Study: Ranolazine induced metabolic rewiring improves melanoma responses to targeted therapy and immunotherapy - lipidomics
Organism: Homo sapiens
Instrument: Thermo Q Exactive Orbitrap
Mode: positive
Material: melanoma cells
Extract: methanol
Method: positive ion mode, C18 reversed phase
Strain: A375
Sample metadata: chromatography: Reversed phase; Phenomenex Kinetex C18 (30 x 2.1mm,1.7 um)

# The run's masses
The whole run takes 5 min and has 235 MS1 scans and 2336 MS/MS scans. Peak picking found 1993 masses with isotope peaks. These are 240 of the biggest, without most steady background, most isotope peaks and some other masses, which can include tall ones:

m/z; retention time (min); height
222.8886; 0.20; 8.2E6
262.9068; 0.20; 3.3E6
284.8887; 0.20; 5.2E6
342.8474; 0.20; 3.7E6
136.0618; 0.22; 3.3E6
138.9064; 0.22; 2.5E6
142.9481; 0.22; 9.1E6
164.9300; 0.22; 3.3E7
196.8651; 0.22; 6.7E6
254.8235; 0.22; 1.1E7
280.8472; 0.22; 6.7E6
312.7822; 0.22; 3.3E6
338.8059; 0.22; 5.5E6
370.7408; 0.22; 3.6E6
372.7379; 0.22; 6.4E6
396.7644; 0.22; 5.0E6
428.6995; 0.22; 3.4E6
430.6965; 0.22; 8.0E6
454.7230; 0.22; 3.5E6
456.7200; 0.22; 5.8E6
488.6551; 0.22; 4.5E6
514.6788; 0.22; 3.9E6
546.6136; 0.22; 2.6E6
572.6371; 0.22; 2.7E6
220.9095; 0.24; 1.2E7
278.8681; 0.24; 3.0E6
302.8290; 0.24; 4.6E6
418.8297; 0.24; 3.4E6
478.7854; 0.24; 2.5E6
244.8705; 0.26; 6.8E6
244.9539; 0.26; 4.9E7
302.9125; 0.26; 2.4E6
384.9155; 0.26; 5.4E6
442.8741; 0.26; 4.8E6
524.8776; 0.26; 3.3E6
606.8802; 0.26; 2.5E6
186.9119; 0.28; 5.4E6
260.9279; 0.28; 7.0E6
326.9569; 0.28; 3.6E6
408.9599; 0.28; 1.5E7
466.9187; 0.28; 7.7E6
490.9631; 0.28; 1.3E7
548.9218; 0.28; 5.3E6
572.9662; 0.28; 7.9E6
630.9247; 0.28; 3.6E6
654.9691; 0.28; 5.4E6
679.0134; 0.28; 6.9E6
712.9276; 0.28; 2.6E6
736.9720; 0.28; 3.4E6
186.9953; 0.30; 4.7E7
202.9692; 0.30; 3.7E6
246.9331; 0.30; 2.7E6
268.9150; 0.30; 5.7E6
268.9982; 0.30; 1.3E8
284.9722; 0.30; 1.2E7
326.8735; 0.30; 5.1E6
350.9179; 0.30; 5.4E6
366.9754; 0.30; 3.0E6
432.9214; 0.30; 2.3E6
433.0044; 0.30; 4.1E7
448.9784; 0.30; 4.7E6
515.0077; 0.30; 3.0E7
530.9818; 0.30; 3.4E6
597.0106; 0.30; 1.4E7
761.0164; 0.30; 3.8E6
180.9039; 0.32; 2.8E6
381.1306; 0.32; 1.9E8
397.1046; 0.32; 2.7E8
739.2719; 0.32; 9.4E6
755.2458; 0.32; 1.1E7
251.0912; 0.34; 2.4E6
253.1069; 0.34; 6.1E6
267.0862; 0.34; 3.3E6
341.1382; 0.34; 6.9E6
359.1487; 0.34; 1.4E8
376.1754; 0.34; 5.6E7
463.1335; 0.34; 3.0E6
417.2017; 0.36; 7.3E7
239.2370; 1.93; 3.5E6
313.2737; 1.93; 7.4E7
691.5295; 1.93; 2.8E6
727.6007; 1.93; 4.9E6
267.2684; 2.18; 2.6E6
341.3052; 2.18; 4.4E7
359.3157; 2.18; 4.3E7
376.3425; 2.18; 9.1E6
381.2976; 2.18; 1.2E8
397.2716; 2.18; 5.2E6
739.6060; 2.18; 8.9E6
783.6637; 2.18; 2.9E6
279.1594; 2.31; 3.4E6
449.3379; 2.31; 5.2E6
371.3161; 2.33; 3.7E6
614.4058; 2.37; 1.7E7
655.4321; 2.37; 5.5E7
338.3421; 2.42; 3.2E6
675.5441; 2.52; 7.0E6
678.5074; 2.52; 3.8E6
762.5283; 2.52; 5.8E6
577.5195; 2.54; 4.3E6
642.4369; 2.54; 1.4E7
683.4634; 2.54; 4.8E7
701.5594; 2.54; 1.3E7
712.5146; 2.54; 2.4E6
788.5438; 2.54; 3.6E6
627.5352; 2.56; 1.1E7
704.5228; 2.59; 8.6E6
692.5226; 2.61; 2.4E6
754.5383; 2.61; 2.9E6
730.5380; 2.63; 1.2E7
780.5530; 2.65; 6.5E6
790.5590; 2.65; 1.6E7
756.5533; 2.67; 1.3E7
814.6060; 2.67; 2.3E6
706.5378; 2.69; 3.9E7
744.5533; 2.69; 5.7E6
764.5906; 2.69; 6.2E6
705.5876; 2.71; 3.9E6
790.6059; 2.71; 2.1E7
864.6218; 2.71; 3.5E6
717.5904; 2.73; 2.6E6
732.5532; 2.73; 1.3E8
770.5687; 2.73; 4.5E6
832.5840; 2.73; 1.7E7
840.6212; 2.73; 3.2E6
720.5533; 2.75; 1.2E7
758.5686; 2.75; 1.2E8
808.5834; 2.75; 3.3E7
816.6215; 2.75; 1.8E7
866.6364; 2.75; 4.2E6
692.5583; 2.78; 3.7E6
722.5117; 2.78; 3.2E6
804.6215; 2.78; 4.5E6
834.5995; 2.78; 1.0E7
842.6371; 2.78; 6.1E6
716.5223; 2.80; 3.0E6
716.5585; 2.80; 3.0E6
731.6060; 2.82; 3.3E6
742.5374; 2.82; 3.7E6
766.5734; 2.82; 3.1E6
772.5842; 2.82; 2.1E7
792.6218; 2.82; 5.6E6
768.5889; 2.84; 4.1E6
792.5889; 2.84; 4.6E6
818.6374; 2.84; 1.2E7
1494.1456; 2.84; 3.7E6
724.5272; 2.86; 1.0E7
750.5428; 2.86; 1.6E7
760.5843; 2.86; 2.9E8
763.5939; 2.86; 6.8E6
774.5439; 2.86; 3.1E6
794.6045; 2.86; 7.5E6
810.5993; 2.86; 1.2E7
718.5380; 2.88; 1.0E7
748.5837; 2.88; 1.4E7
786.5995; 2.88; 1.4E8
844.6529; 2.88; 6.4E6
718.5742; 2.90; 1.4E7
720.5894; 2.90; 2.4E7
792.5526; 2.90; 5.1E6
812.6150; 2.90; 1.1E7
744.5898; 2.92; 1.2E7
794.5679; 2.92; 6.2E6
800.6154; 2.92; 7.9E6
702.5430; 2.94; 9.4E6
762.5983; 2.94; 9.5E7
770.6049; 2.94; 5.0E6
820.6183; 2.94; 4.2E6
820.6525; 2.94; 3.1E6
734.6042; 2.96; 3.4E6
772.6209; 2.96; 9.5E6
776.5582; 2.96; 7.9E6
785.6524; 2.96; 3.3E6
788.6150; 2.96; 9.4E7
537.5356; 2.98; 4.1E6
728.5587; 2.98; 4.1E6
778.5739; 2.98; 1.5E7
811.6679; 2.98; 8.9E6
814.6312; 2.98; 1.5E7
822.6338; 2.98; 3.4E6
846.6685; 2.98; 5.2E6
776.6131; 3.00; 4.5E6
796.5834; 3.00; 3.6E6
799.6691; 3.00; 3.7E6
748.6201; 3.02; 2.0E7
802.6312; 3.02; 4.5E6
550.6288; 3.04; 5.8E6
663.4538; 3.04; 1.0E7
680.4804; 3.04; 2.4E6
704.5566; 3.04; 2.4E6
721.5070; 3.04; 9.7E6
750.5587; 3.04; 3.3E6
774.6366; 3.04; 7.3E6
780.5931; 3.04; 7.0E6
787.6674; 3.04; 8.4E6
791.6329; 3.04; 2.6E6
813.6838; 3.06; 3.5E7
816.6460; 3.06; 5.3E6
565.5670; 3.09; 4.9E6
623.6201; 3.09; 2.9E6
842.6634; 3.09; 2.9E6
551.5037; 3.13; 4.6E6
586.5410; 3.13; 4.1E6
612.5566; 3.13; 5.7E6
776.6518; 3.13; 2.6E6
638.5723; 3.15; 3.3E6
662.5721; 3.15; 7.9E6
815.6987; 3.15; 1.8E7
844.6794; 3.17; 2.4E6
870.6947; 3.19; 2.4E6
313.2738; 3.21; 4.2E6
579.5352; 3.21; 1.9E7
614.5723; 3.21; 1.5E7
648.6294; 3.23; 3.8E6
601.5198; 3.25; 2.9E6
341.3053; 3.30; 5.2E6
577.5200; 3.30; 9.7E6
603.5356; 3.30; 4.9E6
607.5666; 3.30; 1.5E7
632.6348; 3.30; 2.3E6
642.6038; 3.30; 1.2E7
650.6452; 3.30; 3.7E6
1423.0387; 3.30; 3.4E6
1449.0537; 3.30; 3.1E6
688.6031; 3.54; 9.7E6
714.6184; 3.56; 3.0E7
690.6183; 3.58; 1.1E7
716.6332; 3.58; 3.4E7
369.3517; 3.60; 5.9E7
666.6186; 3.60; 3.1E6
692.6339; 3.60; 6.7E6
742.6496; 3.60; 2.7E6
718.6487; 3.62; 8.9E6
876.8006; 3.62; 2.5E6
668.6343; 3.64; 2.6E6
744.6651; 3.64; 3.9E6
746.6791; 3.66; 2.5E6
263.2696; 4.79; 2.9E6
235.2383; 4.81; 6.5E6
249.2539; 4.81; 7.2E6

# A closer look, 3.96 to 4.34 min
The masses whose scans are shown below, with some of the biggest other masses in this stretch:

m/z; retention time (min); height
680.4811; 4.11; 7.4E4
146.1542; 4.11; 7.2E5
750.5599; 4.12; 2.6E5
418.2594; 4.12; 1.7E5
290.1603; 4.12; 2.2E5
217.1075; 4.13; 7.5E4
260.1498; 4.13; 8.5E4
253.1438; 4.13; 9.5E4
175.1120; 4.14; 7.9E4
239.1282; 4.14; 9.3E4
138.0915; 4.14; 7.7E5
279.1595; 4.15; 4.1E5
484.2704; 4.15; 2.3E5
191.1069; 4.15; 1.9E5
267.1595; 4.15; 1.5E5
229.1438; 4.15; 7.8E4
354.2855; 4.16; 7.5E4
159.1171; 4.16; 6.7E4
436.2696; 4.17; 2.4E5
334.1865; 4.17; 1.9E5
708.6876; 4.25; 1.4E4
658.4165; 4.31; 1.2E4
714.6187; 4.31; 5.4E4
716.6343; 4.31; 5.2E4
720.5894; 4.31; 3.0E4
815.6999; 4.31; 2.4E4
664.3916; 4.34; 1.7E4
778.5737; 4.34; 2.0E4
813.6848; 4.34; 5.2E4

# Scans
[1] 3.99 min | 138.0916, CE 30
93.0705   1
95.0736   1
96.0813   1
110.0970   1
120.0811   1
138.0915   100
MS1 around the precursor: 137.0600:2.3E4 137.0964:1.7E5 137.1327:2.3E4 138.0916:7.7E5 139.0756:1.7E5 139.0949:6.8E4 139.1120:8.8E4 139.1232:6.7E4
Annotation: Composition C8H12NO+; not identified further. Confidence 1.00.
Assigned peaks:
138.0915: C8H12NO+ (precursor)
120.0811: C8H10N+ loss of H2O
110.0970: C7H12N+ loss of CO
96.0813: C6H10N+ loss of C2H2O
93.0705: C7H9+ loss of CH3NO

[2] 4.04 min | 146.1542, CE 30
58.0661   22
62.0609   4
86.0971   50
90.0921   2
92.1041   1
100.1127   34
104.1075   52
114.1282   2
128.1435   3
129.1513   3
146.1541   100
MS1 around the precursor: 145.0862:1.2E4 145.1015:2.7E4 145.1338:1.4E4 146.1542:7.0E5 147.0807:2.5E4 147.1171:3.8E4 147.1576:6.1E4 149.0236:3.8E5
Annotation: Ion C8H20NO+, likely [M+H]+ of C8H19NO; structure open. Confidence 0.90. Class: Organonitrogen compounds.
Chance of each structure for C8H19NO [M+H]+:
N-ethyl-N-propylpropan-1-amine oxide, CCC[N+]([O-])(CC)CCC (31%)
CCCC[N+](C)([O-])CCC (in silico) (6%)
something else (63%)
Assigned peaks:
146.1541: C8H20NO+ (precursor)
128.1435: C8H18N+ loss of H2O
114.1282: C7H16N+ loss of CH4O
104.1075: C5H14NO+ loss of C3H6
100.1127: C6H14N+ loss of C2H6O
90.0921: C4H12NO+ loss of C4H8
86.0971: C5H12N+ loss of C3H8O
62.0609: C2H8NO+ loss of C6H12
58.0661: C3H8N+ loss of C5H12O

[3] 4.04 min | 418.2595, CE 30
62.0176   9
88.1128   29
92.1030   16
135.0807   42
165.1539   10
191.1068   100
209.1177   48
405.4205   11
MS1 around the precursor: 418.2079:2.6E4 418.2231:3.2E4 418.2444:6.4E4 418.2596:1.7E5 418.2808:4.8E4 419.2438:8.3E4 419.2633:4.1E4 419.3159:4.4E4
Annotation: Tentative composition C24H36NO5+. Confidence 0.79. Class: Benzene and substituted derivatives. A better scan would help confirm this. The spectrum may be mixed.
Assigned peaks:
209.1177: C12H17O3+
191.1068: C12H15O2+
135.0807: C9H11O+

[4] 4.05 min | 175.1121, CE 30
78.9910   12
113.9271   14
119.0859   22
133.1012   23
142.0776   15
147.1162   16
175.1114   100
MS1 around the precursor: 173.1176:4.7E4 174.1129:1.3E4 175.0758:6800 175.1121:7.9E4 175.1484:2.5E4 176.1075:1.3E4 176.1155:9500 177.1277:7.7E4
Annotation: Tentative composition C12H15O+. Confidence 0.75.
Chance of each structure for C12H14O [M+H]+:
3,3-dimethyl-2,8a-dihydroazulen-1-one, CC1(C)CC(=O)C2C=CC=CC=C21 (19%)
6,7-dimethyl-3,4-dihydro-1H-naphthalen-2-one, Cc1cc2c(cc1C)CC(=O)CC2 (7%)
1,2-dimethylspiro[3.6]deca-5,7,9-trien-3-one, CC1C(=O)C2(C=CC=CC=C2)C1C (7%)
5,6-dimethyl-3,4-dihydro-1H-naphthalen-2-one, Cc1ccc2c(c1C)CCC(=O)C2 (4%)
something else (63%)
Assigned peaks:
175.1114: C12H15O+ (precursor)
142.0776: C11H10+•
133.1012: C10H13+ loss of C2H2O
119.0859: C9H11+ loss of C3H4O

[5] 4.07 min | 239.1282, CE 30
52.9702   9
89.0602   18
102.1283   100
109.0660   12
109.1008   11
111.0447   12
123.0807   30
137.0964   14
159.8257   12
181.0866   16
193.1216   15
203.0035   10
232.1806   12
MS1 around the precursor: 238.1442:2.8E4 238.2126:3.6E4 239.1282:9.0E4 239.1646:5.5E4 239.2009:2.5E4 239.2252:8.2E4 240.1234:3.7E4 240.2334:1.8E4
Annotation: Composition C13H19O4+; not identified further. May be an in-source fragment. Much of the strong signal is not assigned to this ion. The spectrum may be mixed.

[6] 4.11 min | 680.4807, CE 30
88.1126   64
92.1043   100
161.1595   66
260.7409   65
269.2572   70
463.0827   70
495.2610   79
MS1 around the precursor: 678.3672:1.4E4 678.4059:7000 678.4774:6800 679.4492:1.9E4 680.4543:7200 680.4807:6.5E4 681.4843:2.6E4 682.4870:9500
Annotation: Composition C42H67NO4P+; not identified further. This ion alone may not settle the call. Much of the strong signal is not assigned to this ion.

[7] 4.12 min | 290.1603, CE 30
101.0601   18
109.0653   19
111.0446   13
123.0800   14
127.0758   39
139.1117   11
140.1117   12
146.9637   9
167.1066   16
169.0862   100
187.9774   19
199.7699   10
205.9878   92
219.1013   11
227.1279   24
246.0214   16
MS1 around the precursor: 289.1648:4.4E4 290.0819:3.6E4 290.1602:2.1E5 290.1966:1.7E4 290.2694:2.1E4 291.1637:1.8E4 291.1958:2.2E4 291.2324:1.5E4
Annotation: Tentative composition C13H24NO6+. The call may need more than this one scan. Confidence 0.79.
Assigned peaks:
169.0862: C9H13O3+
167.1066: C10H15O2+
139.1117: C9H15O+
127.0758: C7H11O2+
111.0446: C6H7O2+
109.0653: C7H9O+
101.0601: C5H9O2+

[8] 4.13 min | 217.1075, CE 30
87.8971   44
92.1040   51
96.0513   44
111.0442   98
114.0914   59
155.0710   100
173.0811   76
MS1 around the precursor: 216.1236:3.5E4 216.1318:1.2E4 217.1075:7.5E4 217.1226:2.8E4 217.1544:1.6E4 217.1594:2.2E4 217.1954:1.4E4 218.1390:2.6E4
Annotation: Tentative composition C10H17O5+. The call may need more than this one scan. Confidence 0.77. The spectrum may be mixed.
Chance of each structure:
bis(2-hydroxyethyl) hexanedioate, O=C(CCCCC(=O)OCCO)OCCO as [M+H-H2O]+ (10%)
Lactone G (AA-DEG), O=C1CCCCC(=O)OCCOCCO1 as [M+H]+ (10%)
6-[2-(2-hydroxyethoxy)ethoxy]-6-oxohexanoic acid, O=C(O)CCCCC(=O)OCCOCCO as [M+H-H2O]+ (7%)
something else (73%)
Assigned peaks:
173.0811: C8H13O4+ loss of C2H4O
155.0710: C8H11O3+ loss of C2H6O2
111.0442: C6H7O2+

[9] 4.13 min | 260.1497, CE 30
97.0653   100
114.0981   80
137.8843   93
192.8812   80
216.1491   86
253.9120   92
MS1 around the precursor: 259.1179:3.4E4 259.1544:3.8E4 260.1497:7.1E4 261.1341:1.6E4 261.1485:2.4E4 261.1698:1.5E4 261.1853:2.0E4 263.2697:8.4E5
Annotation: Tentative composition C12H22NO5+. Much of the strong signal is not assigned to this ion.

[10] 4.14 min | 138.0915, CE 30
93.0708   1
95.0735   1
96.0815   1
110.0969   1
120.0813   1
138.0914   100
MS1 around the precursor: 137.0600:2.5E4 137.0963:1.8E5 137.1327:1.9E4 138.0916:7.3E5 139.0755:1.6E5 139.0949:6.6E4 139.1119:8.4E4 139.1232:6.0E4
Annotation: Composition C8H12NO+; not identified further. Confidence 1.00.
Assigned peaks:
138.0914: C8H12NO+ (precursor)
120.0813: C8H10N+ loss of H2O
110.0969: C7H12N+ loss of CO
96.0815: C6H10N+ loss of C2H2O
93.0708: C7H9+ loss of CH3NO

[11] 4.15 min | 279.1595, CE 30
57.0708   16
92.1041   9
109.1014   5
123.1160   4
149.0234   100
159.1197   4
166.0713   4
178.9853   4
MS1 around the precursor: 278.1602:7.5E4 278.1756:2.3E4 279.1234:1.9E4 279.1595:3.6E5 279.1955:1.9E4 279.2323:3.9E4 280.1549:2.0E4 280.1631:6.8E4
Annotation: Ion C16H23O4+, likely [M+H]+ of C16H22O4; structure open. Confidence 0.96. Class: Benzene and substituted derivatives.
Assigned peaks:
149.0234: C8H5O3+
109.1014: C8H13+
57.0708: C4H9+

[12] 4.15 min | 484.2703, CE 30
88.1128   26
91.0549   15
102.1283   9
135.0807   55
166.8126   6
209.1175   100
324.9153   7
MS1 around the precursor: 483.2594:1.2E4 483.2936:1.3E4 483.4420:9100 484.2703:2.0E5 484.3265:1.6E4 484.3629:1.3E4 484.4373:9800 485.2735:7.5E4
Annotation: Tentative composition C28H38NO6+. This ion alone may not settle the call. Confidence 0.51.
Assigned peaks:
209.1175: C12H17O3+
135.0807: C9H11O+
102.1283: C6H16N+
91.0549: C7H7+
88.1128: C5H14N+

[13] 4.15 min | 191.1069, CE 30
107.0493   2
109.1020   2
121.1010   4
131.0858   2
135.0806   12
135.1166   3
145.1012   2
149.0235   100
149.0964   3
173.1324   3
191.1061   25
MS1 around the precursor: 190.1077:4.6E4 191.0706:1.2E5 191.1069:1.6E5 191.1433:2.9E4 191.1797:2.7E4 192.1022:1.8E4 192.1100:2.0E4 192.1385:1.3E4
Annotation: Composition C12H15O2+; not identified further. This ion alone may not settle the call. Much of the strong signal is not assigned to this ion. The spectrum may be mixed.

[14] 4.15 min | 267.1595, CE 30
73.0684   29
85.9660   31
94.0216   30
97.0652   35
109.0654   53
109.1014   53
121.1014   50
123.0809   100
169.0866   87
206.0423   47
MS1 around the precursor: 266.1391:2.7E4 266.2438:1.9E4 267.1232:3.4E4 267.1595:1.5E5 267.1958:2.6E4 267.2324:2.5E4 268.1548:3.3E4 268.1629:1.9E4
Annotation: Tentative composition C15H23O4+. Confidence 0.84.
Assigned peaks:
169.0866: C9H13O3+ loss of C6H10O
123.0809: C8H11O+
121.1014: C9H13+
109.1014: C8H13+
109.0654: C7H9O+
97.0652: C6H9O+

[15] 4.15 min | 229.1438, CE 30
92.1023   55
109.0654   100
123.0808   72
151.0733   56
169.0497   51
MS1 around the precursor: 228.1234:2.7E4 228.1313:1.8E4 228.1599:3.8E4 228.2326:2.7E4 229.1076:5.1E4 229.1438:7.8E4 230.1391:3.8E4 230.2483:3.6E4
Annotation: Ion C12H21O4+, likely [M+H]+ of C12H20O4; structure open. Confidence 0.77. The spectrum may be mixed.
Assigned peaks:
123.0808: C8H11O+
109.0654: C7H9O+

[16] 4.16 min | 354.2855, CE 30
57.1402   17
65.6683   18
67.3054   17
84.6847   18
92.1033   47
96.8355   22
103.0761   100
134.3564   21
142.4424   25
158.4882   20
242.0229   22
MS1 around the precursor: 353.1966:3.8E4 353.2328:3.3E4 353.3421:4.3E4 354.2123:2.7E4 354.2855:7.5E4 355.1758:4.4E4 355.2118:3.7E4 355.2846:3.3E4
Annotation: Tentative composition C17H40NO6+. A better scan would help confirm this. Much of the strong signal is not assigned to this ion. The spectrum may be mixed.

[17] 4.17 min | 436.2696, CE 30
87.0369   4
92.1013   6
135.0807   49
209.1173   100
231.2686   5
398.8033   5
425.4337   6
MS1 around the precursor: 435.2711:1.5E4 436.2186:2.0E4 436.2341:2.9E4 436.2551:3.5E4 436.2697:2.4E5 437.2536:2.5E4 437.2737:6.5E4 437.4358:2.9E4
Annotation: Tentative composition C24H38NO6+. A better scan would help confirm this.

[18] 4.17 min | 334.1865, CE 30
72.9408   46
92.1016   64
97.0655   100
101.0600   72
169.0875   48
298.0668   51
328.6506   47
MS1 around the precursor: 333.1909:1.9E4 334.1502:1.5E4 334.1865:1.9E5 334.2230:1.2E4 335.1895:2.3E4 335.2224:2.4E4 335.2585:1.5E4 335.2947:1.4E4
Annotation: Tentative composition C15H28NO7+. A better scan would help confirm this. Confidence 0.76.
Assigned peaks:
169.0875: C9H13O3+
101.0600: C5H9O2+
97.0655: C6H9O+

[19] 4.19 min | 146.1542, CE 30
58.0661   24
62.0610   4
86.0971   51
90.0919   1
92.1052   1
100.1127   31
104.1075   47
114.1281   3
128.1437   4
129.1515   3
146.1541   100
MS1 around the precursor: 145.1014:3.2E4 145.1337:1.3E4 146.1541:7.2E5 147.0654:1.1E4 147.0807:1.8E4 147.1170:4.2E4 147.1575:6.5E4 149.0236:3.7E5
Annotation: Ion C8H20NO+, likely [M+H]+ of C8H19NO; structure open. Confidence 0.90. Class: Organonitrogen compounds.
Chance of each structure for C8H19NO [M+H]+:
N-ethyl-N-propylpropan-1-amine oxide, CCC[N+]([O-])(CC)CCC (31%)
CCCC[N+](C)([O-])CCC (in silico) (6%)
something else (63%)
Assigned peaks:
146.1541: C8H20NO+ (precursor)
128.1437: C8H18N+ loss of H2O
114.1281: C7H16N+ loss of CH4O
104.1075: C5H14NO+ loss of C3H6
100.1127: C6H14N+ loss of C2H6O
86.0971: C5H12N+ loss of C3H8O
62.0610: C2H8NO+ loss of C6H12
58.0661: C3H8N+ loss of C5H12O

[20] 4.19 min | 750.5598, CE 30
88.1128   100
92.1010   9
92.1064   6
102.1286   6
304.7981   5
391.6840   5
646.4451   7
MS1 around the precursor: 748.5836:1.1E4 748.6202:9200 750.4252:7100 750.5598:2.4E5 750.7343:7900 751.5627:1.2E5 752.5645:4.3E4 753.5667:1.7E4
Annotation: Small ions: 102.1286 C6H16N+, 88.1128 C5H14N+.

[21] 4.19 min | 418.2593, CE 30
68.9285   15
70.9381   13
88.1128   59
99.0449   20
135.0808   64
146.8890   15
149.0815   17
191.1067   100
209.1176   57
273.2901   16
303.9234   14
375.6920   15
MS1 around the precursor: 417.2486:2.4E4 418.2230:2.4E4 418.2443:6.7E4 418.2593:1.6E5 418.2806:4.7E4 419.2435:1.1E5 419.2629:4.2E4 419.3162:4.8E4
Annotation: Composition C24H36NO5+; not identified further. Confidence 0.98. Class: Benzene and substituted derivatives. A better scan would help confirm this. The spectrum may be mixed.
Assigned peaks:
209.1176: C12H17O3+
149.0815: C6H13O4+
135.0808: C9H11O+
99.0449: C5H7O2+

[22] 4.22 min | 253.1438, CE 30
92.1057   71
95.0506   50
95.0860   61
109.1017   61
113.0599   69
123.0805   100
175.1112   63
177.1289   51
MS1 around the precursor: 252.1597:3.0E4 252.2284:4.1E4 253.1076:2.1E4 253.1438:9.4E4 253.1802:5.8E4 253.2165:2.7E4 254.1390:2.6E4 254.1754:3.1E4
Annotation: Ion C14H21O4+, likely [M+H]+ of C14H20O4; structure open. Confidence 0.71. The spectrum may be mixed.
Assigned peaks:
177.1289: C12H17O+ loss of C2H4O3
123.0805: C8H11O+
113.0599: C6H9O2+
109.1017: C8H13+
95.0860: C7H11+
95.0506: C6H7O+

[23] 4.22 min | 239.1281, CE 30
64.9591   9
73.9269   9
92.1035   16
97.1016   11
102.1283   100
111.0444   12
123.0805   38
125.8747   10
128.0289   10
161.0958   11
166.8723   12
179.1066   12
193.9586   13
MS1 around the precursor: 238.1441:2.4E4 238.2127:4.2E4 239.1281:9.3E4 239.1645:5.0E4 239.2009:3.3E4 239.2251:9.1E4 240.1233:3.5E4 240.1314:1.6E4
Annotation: Tentative composition C13H19O4+. May be an in-source fragment. Much of the strong signal is not assigned to this ion. The spectrum may be mixed.

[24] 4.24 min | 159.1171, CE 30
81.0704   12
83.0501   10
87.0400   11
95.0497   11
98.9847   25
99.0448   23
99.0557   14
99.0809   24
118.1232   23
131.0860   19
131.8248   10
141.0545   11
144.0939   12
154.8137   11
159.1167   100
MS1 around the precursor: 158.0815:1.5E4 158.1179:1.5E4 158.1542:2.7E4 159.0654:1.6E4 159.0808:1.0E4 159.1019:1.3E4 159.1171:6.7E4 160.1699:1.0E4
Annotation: Tentative composition C12H15+. The call may need more than this one scan. Much of the strong signal is not assigned to this ion.

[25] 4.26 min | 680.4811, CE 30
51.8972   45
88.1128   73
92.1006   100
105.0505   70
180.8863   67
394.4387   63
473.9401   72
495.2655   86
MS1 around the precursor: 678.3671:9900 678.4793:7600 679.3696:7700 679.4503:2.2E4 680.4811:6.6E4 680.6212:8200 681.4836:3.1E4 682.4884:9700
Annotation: Composition C42H67NO4P+; not identified further. This ion alone may not settle the call. Much of the strong signal is not assigned to this ion.

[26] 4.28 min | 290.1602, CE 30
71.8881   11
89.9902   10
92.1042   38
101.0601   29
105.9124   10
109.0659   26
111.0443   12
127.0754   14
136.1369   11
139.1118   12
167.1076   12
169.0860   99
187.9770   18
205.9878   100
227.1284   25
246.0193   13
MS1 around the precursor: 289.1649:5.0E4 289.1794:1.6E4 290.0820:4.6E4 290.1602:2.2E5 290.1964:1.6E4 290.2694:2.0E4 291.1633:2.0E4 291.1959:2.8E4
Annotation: Tentative composition C13H24NO6+. The call may need more than this one scan. Confidence 0.82.
Assigned peaks:
227.1284: C12H19O4+ loss of CH5NO2
169.0860: C9H13O3+
167.1076: C10H15O2+
139.1118: C9H15O+
127.0754: C7H11O2+
111.0443: C6H7O2+
109.0659: C7H9O+
101.0601: C5H9O2+

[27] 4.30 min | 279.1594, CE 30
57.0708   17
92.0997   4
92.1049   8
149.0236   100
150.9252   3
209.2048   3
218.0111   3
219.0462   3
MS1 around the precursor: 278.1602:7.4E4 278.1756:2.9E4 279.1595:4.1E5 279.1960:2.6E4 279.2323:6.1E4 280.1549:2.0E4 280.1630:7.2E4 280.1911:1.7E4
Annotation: [M+H]+ of C16H22O4; a weak lead is Dibutyl phthalate, CCCCOC(=O)c1ccccc1C(=O)OCCCC or something close to it. Confidence 0.53. Class: Benzene and substituted derivatives.
Assigned peaks:
149.0236: C8H5O3+
57.0708: C4H9+

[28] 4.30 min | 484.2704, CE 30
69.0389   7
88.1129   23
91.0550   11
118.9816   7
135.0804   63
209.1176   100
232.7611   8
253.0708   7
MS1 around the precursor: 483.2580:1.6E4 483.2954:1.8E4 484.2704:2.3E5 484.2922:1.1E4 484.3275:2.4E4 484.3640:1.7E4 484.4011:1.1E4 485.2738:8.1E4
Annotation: Tentative composition C28H38NO6+. This ion alone may not settle the call. Confidence 0.68.
Assigned peaks:
209.1176: C12H17O3+
135.0804: C9H11O+
91.0550: C7H7+
88.1129: C5H14N+

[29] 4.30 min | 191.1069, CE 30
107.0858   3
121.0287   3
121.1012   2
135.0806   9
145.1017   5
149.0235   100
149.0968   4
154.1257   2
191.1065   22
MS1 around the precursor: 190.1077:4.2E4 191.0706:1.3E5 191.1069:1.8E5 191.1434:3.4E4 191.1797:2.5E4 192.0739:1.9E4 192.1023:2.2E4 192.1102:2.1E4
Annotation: Composition C12H15O2+; not identified further. This ion alone may not settle the call. Much of the strong signal is not assigned to this ion. The spectrum may be mixed.

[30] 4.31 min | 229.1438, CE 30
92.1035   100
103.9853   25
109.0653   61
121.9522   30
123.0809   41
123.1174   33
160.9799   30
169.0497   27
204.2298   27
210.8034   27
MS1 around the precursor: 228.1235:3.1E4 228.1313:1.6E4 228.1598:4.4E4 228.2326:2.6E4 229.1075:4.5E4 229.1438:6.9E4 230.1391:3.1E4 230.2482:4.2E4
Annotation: Composition C12H21O4+; not identified further. A better scan would help confirm this. Much of the strong signal is not assigned to this ion. The spectrum may be mixed.

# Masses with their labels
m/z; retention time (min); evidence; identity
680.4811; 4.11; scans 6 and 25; probably C42H67NO4P+ (the spectrum may be mixed)
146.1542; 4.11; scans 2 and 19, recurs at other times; probably C8H19NO [M+H]+ (perhaps background, or a peak's tail)
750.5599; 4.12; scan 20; unassigned
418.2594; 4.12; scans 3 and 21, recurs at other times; tentatively C24H36NO5+ (the spectrum may be mixed) (perhaps background, or a peak's tail)
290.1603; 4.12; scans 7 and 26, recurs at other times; tentatively C13H24NO6+ (perhaps background, or a peak's tail)
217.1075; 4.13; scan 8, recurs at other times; tentatively C10H17O5+ (the spectrum may be mixed) (perhaps background, or a peak's tail)
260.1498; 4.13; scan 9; tentatively C12H22NO5+ (the spectrum may be mixed)
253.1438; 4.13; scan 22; probably C14H20O4 [M+H]+ (the spectrum may be mixed)
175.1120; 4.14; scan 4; tentatively C12H15O+
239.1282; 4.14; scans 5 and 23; probably C13H19O4+ (the spectrum may be mixed)
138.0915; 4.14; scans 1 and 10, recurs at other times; C8H12NO+ (perhaps background, or a peak's tail)
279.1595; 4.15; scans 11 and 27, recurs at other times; tentatively Dibutyl phthalate or an isomer, C16H22O4 [M+H]+, usually a lab contaminant (perhaps background, or a peak's tail)
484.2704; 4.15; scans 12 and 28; tentatively C28H38NO6+
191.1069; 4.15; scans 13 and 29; probably C12H15O2+ (the spectrum may be mixed)
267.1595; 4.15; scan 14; tentatively C15H23O4+
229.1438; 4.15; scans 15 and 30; probably C12H20O4 [M+H]+ (the spectrum may be mixed)
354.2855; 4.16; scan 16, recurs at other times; tentatively C17H40NO6+ (the spectrum may be mixed) (perhaps background, or a peak's tail)
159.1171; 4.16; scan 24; tentatively C12H15+ (the spectrum may be mixed)
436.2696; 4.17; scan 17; tentatively C24H38NO6+
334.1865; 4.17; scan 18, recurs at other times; tentatively C15H28NO7+ (perhaps background, or a peak's tail)
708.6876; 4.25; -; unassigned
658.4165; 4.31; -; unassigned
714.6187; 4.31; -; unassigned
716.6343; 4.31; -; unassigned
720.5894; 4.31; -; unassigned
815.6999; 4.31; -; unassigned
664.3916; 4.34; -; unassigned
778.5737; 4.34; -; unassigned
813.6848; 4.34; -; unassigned